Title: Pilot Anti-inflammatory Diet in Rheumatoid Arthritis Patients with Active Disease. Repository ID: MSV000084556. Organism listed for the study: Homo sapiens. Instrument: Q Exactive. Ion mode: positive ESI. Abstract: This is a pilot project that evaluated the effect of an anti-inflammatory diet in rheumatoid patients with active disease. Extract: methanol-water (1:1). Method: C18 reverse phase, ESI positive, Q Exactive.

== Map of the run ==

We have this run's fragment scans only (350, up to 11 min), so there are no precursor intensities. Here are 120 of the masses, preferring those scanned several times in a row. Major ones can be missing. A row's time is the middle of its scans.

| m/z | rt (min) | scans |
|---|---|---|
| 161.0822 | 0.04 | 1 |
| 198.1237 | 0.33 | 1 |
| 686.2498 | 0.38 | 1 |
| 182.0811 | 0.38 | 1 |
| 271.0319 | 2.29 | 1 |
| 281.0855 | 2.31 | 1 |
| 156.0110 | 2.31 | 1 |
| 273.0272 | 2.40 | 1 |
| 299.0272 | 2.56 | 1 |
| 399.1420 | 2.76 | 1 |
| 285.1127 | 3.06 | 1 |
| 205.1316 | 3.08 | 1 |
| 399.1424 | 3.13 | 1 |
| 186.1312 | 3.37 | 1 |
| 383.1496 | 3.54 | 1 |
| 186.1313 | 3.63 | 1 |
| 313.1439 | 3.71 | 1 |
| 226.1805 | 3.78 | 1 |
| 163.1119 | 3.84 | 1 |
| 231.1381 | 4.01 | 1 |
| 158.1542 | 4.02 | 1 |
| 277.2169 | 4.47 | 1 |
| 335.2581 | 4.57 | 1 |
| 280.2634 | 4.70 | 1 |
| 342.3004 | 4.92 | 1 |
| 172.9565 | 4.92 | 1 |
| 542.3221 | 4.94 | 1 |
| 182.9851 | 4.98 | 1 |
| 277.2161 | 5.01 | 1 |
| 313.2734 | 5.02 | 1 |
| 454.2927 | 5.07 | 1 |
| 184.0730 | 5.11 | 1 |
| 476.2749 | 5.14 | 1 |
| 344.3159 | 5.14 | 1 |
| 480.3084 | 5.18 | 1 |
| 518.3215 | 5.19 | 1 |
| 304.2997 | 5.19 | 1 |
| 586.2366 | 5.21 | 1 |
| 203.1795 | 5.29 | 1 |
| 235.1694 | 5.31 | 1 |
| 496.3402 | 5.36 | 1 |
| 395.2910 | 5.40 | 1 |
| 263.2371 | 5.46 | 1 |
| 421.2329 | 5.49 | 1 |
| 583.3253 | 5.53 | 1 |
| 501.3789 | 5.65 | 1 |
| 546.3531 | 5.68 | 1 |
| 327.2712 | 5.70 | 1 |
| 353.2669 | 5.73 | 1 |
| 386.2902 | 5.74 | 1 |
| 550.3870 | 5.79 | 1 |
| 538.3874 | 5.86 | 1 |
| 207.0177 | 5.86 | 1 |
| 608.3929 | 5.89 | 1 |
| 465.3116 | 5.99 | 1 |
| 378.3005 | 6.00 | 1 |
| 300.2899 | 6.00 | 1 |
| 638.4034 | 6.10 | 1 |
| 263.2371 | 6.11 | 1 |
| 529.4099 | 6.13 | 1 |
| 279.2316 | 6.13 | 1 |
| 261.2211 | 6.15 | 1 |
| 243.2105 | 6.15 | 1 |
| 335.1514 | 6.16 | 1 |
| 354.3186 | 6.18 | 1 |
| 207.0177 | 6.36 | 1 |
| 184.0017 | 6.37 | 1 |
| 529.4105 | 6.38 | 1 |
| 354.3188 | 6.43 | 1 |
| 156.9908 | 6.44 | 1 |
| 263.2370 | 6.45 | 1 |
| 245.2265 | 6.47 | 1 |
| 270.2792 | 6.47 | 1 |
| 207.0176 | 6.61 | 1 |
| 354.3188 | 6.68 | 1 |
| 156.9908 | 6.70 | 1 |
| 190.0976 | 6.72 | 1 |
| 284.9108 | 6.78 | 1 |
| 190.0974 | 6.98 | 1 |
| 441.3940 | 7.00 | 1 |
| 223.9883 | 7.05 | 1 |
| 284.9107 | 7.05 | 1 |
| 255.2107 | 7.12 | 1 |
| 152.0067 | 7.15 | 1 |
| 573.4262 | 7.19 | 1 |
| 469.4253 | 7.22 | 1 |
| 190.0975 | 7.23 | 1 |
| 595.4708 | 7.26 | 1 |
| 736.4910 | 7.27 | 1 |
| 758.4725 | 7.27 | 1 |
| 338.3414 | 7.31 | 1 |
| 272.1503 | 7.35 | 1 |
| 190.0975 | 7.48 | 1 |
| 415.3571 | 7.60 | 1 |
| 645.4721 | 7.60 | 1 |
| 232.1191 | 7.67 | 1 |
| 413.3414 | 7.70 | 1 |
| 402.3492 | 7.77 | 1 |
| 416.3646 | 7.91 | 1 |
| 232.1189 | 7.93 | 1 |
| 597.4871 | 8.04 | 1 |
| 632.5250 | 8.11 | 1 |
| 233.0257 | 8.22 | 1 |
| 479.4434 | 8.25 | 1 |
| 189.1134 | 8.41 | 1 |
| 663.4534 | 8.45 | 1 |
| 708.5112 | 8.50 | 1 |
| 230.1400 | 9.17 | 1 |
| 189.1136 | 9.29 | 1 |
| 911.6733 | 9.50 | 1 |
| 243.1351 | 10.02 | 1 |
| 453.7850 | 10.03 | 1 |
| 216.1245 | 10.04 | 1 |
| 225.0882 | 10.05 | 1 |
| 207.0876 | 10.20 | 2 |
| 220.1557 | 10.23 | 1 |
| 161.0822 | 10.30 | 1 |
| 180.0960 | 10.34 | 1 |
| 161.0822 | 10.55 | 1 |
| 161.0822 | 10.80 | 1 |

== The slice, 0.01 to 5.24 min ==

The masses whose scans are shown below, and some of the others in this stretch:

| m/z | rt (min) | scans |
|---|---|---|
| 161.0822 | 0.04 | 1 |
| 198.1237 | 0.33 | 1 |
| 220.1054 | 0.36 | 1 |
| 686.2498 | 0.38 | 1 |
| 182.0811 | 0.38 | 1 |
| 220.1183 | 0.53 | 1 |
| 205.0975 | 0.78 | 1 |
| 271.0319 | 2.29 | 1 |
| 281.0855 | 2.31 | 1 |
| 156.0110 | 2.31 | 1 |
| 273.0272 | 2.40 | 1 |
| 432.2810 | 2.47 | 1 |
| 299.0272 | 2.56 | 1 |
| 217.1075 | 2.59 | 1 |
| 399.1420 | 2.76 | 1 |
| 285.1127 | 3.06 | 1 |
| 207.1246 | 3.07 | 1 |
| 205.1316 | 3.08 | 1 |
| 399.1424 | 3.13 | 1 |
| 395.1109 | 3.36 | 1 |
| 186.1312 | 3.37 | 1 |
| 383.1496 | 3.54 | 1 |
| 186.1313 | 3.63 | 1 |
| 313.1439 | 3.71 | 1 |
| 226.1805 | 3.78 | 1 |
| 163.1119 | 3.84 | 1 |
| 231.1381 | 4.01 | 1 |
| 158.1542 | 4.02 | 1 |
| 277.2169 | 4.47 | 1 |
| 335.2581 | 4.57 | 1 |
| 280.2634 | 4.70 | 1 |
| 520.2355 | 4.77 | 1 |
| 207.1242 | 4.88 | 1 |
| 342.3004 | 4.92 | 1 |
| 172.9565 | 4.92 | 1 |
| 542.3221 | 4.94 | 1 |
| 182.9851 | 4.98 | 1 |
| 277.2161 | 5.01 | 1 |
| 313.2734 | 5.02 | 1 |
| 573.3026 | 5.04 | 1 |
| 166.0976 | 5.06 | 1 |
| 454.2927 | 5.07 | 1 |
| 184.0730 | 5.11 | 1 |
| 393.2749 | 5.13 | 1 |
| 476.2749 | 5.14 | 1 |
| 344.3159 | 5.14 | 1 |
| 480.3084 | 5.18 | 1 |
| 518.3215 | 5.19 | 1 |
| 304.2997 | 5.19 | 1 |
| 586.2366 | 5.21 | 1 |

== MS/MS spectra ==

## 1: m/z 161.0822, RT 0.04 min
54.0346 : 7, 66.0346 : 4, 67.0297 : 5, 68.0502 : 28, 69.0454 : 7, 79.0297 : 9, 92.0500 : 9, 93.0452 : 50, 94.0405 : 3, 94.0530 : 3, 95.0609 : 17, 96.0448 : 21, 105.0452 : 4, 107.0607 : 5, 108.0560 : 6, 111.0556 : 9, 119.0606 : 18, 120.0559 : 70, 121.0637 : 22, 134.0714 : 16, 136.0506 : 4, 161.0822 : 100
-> The ion is C8H9N4+.
Peak assignments: 54.0346 C3H4N+; 66.0346 C4H4N+; 67.0297 C3H3N2+; 68.0502 C4H6N+; 69.0454 C3H5N2+; 79.0297 C4H3N2+; 92.0500 C6H6N+; 93.0452 C5H5N2+; 94.0405 C4H4N3+; 95.0609 C5H7N2+; 105.0452 C6H5N2+; 107.0607 C6H7N2+; 108.0560 C5H6N3+; 119.0606 C7H7N2+; 120.0559 C6H6N3+; 121.0637 C6H7N3+•; 134.0714 C7H8N3+; 161.0822 precursor

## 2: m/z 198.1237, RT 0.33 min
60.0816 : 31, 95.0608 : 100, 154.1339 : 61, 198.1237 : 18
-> Likely Hercynine, C[N+](C)(C)C(Cc1cnc[nH]1)C(=O)[O-] (C9H15N3O2, [M+H]+).
Candidates for C9H15N3O2 [M+H]+, with the chance of each: 0.71 Hercynine, C[N+](C)(C)C(Cc1cnc[nH]1)C(=O)[O-]; 0.29 not listed
Peak assignments: 60.0816 C3H10N+ protonated trimethylamine; 95.0608 C5H7N2+; 154.1339 C8H16N3+; 198.1237 precursor

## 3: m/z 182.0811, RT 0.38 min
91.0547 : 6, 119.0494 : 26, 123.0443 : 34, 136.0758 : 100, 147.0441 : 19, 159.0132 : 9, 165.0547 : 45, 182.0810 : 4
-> Putatively Tyrosine (C9H11NO3, [M+H]+): NC(Cc1ccc(O)cc1)C(=O)O.
Peak assignments: 91.0547 C7H7+; 119.0494 C8H7O+; 123.0443 C7H7O2+; 136.0758 C8H10NO+; 147.0441 C9H7O2+; 165.0547 C9H9O3+; 182.0810 precursor

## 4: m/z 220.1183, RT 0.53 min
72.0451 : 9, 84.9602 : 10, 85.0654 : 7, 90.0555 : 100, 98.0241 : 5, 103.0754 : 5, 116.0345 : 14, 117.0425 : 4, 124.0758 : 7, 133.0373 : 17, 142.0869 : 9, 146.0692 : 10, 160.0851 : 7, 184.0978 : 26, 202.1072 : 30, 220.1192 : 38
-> C9H17NO5, [M+H]+: pantothenic acid or an isomer (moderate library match). C(CNC(=O)C(O)C(C)(C)CO)C(=O)O.
Peak assignments: 72.0451 C3H6NO+; 85.0654 C5H9O+; 90.0555 C3H8NO2+; 98.0241 C4H4NO2+; 103.0754 C5H11O2+; 116.0345 C4H6NO3+; 124.0758 C7H10NO+; 142.0869 C7H12NO2+; 184.0978 C9H14NO3+; 202.1072 C9H16NO4+; 220.1192 precursor

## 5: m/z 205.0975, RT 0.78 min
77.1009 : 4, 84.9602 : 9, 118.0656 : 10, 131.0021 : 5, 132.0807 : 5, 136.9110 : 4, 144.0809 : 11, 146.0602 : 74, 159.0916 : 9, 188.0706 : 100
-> [M+H]+, C11H12N2O2, NC(Cc1c[nH]c2ccccc12)C(=O)O, Tryptophan [level 2] The isomer O=C(O)CNCc1c[nH]c2ccccc12 fits about as well.
Peak assignments: 118.0656 C8H8N+; 132.0807 C9H10N+; 144.0809 C10H10N+; 146.0602 C9H8NO+; 159.0916 C10H11N2+; 188.0706 C11H10NO2+

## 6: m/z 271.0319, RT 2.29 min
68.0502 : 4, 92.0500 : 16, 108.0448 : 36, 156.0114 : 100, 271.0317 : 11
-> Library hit: sulfamethizole; C9H10N4O2S2; [M+H]+; Cc1nnc(NS(=O)(=O)c2ccc(N)cc2)s1.
Peak assignments: 68.0502 C4H6N+; 92.0500 C6H6N+; 108.0448 C6H6NO+; 156.0114 C6H6NO2S+; 271.0317 precursor

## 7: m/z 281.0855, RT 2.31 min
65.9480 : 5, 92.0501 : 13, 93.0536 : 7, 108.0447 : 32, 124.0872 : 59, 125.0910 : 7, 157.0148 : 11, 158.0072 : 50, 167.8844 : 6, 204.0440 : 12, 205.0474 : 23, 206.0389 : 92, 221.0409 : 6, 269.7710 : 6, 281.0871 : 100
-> By mass alone: 124.0872 C6H10N3+.

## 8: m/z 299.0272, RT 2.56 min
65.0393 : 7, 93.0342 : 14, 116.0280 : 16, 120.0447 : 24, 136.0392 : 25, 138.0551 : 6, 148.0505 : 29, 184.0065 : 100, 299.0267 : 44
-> Likely formula C10H10N4O3S2 ([M+H]+, ion C10H11N4O3S2+).
Candidates for C10H10N4O3S2 [M+H]+, with the chance of each: 0.22 Cc1nnc(NS(=O)(=O)c2ccc(NC=O)cc2)s1 (in silico); 0.78 not listed
Peak assignments: 65.0393 C5H5+; 93.0342 C6H5O+; 116.0280 C3H6N3S+; 120.0447 C7H6NO+; 136.0392 C7H6NO2+; 138.0551 C7H8NO2+; 148.0505 C7H6N3O+; 184.0065 C7H6NO3S+; 299.0267 precursor

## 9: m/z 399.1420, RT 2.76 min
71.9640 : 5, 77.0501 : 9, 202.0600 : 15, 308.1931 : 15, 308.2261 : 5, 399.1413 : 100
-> Likely formula C20H24O7 ([M+Na]+, ion C20H24NaO7+).

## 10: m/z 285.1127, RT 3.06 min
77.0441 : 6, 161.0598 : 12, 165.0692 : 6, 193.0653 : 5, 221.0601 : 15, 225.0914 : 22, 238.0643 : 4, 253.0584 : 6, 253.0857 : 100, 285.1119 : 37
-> The ion is C17H17O4+.

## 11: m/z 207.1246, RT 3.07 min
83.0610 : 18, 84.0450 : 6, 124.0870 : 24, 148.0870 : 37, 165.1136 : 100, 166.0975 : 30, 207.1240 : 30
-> The ion is C10H15N4O+.
Peak assignments: 83.0610 C4H7N2+; 84.0450 C4H6NO+; 124.0870 C6H10N3+; 148.0870 C8H10N3+; 165.1136 C8H13N4+; 166.0975 C8H12N3O+; 207.1240 precursor

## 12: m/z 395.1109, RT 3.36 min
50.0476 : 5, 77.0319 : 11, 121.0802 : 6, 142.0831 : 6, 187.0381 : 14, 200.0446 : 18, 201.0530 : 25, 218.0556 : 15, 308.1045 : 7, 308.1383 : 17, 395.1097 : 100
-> Likely formula C20H20O7 ([M+Na]+, ion C20H20NaO7+).
Peak assignments: 187.0381 C9H8NaO3+; 200.0446 C10H9NaO3+•; 201.0530 C10H10NaO3+; 218.0556 C10H11NaO4+•; 308.1045 C19H16O4+•; 395.1097 precursor

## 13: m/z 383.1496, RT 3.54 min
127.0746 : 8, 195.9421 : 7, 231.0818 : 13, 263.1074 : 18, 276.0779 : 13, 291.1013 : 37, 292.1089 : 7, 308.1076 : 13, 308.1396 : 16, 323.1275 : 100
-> Likely formula C22H22O6 ([M+H]+, ion C22H23O6+).

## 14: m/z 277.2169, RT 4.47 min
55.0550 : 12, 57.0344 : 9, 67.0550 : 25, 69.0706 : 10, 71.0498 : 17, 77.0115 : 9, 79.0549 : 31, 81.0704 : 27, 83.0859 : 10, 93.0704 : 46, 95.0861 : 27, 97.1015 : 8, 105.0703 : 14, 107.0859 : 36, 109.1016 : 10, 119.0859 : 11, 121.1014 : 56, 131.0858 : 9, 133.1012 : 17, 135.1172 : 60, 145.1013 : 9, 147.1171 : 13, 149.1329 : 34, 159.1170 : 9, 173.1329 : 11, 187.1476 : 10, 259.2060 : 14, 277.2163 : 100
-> The ion is C18H29O2+.
Peak assignments: 55.0550 C4H7+; 57.0344 C3H5O+; 67.0550 C5H7+; 69.0706 C5H9+; 71.0498 C4H7O+; 79.0549 C6H7+; 81.0704 C6H9+; 83.0859 C6H11+; 93.0704 C7H9+; 95.0861 C7H11+; 97.1015 C7H13+; 105.0703 C8H9+; 107.0859 C8H11+; 109.1016 C8H13+; 119.0859 C9H11+; 121.1014 C9H13+; 131.0858 C10H11+; 133.1012 C10H13+; 135.1172 C10H15+; 145.1013 C11H13+; 147.1171 C11H15+; 149.1329 C11H17+; 159.1170 C12H15+; 173.1329 C13H17+; 259.2060 C18H27O+; 277.2163 precursor

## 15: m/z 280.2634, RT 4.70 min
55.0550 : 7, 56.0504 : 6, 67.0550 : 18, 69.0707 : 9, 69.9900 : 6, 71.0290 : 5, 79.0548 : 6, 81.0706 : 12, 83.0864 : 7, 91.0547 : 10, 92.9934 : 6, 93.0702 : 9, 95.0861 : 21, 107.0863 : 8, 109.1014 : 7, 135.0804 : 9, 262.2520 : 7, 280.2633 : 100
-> A weak lead: SPB 18:2;O2, C18H35NO2, [M+H-H2O]+.
Peak assignments: 55.0550 C4H7+; 56.0504 C3H6N+; 67.0550 C5H7+; 69.0707 C5H9+; 79.0548 C6H7+; 81.0706 C6H9+; 83.0864 C6H11+; 91.0547 C7H7+; 93.0702 C7H9+; 95.0861 C7H11+; 107.0863 C8H11+; 109.1014 C8H13+; 135.0804 C9H11O+; 280.2633 precursor

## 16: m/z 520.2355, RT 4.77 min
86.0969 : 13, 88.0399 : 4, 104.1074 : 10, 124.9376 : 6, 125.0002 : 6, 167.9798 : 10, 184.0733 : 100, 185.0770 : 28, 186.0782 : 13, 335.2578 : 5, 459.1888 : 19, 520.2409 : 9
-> By mass alone: 104.1074 C5H14NO+, 86.0969 C5H12N+.

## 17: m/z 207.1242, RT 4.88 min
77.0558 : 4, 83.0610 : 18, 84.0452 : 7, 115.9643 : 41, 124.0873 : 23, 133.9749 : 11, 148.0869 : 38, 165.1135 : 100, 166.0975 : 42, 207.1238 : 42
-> The ion is C10H15N4O+.
Peak assignments: 83.0610 C4H7N2+; 84.0452 C4H6NO+; 124.0873 C6H10N3+; 148.0869 C8H10N3+; 165.1135 C8H13N4+; 166.0975 C8H12N3O+; 207.1238 precursor

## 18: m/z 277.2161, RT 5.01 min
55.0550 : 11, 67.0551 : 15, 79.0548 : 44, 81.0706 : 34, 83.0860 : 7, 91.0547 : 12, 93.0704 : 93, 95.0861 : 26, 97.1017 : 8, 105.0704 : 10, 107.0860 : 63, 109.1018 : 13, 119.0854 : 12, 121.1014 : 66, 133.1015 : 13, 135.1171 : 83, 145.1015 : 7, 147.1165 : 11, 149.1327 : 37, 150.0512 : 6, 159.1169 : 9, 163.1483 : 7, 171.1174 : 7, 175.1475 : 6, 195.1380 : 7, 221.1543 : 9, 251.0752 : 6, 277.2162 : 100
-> The ion is C18H29O2+.
Peak assignments: 55.0550 C4H7+; 67.0551 C5H7+; 79.0548 C6H7+; 81.0706 C6H9+; 83.0860 C6H11+; 91.0547 C7H7+; 93.0704 C7H9+; 95.0861 C7H11+; 97.1017 C7H13+; 105.0704 C8H9+; 107.0860 C8H11+; 109.1018 C8H13+; 119.0854 C9H11+; 121.1014 C9H13+; 133.1015 C10H13+; 135.1171 C10H15+; 145.1015 C11H13+; 147.1165 C11H15+; 149.1327 C11H17+; 159.1169 C12H15+; 163.1483 C12H19+; 195.1380 C12H19O2+; 221.1543 C14H21O2+; 277.2162 precursor

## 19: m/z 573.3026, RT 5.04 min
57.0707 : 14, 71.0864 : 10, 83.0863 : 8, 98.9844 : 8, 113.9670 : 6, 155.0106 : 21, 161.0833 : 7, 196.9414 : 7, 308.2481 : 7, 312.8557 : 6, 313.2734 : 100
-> The ion is C25H50O12P+.

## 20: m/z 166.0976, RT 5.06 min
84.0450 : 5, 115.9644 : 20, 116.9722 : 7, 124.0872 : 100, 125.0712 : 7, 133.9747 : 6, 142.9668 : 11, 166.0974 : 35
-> Likely formula C8H11N3O ([M+H]+, ion C8H12N3O+).
Candidates for C8H11N3O [M+H]+, with the chance of each: 0.05 N-(4,6-dimethylpyrimidin-2-yl)acetamide, CC(=O)Nc1nc(C)cc(C)n1; 0.05 N-(2,5-dimethylpyrimidin-4-yl)acetamide, CC(=O)Nc1nc(C)ncc1C (in silico); 0.90 not listed
Peak assignments: 84.0450 C4H6NO+; 124.0872 C6H10N3+; 125.0712 C6H9N2O+; 166.0974 precursor

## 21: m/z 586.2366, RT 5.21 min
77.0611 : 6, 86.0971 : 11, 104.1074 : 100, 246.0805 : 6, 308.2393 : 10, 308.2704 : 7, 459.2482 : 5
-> By mass alone: 104.1074 C5H14NO+, 86.0971 C5H12N+.

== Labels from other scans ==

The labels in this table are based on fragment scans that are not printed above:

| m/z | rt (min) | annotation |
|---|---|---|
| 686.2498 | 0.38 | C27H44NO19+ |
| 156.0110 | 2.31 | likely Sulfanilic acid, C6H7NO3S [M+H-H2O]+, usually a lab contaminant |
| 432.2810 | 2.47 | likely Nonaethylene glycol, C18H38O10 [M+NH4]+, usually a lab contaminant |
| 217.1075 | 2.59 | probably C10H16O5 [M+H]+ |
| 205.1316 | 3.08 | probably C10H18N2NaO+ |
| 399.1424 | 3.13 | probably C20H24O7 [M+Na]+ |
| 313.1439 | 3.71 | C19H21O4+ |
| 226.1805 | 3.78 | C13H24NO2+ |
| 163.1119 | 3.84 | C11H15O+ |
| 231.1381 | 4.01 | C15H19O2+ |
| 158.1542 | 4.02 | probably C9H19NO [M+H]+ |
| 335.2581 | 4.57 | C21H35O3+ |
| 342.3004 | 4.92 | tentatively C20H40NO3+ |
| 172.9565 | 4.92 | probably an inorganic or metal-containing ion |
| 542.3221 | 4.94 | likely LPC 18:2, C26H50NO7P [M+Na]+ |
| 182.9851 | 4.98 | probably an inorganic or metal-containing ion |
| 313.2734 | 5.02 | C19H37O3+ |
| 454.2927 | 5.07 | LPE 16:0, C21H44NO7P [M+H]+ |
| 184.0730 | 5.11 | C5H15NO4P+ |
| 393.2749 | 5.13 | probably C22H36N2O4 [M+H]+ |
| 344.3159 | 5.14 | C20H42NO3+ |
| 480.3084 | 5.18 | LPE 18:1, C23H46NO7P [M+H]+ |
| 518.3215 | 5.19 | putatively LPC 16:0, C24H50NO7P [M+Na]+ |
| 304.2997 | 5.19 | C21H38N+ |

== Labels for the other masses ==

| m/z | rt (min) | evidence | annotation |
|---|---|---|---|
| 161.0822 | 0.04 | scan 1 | C8H9N4+ |
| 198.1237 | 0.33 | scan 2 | likely Hercynine, C9H15N3O2 [M+H]+ |
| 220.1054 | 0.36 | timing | probably [M+Na]+ of the molecule that gives 198.1237 (likely Hercynine) |
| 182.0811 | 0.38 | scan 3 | putatively Tyrosine, C9H11NO3 [M+H]+ |
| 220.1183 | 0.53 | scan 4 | tentatively pantothenic acid or an isomer, C9H17NO5 [M+H]+ |
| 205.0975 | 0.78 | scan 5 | putatively Tryptophan or an isomer, C11H12N2O2 [M+H]+ |
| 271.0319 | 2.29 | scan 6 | putatively sulfamethizole, C9H10N4O2S2 [M+H]+, often an added standard |
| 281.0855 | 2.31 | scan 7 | unknown |
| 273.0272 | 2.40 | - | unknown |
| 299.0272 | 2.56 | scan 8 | probably C10H10N4O3S2 [M+H]+ |
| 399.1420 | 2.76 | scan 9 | probably C20H24O7 [M+Na]+ |
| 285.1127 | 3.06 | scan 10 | probably C17H17O4+ |
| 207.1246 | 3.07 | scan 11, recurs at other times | C10H15N4O+ (perhaps background, or a peak's tail) |
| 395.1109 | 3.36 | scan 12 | probably C20H20O7 [M+Na]+ |
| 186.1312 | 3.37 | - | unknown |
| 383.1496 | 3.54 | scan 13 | probably C22H22O6 [M+H]+ |
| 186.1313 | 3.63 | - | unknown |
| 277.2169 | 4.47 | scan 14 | C18H29O2+ |
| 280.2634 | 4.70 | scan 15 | tentatively SPB 18:2;O2, C18H35NO2 [M+H-H2O]+ |
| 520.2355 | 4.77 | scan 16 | unknown |
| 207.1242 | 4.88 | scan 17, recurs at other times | C10H15N4O+ (perhaps background, or a peak's tail) |
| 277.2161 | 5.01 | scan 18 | C18H29O2+ |
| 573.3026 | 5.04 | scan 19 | probably C25H50O12P+ |
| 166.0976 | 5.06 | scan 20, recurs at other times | probably C8H11N3O [M+H]+ (perhaps background, or a peak's tail) |
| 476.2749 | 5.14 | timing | probably [M+Na]+ of the molecule that gives 454.2927 (LPE 16:0) |
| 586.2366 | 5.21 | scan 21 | unknown |

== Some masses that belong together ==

- At 0.33 min, 2 masses probably come from one molecule, likely Hercynine (C9H15N3O2): 198.1237 [M+H]+ and 220.1054 [M+Na]+.
- At 5.07 min, 2 masses probably come from one molecule, LPE 16:0 (C21H44NO7P): 454.2927 [M+H]+ and 476.2749 [M+Na]+.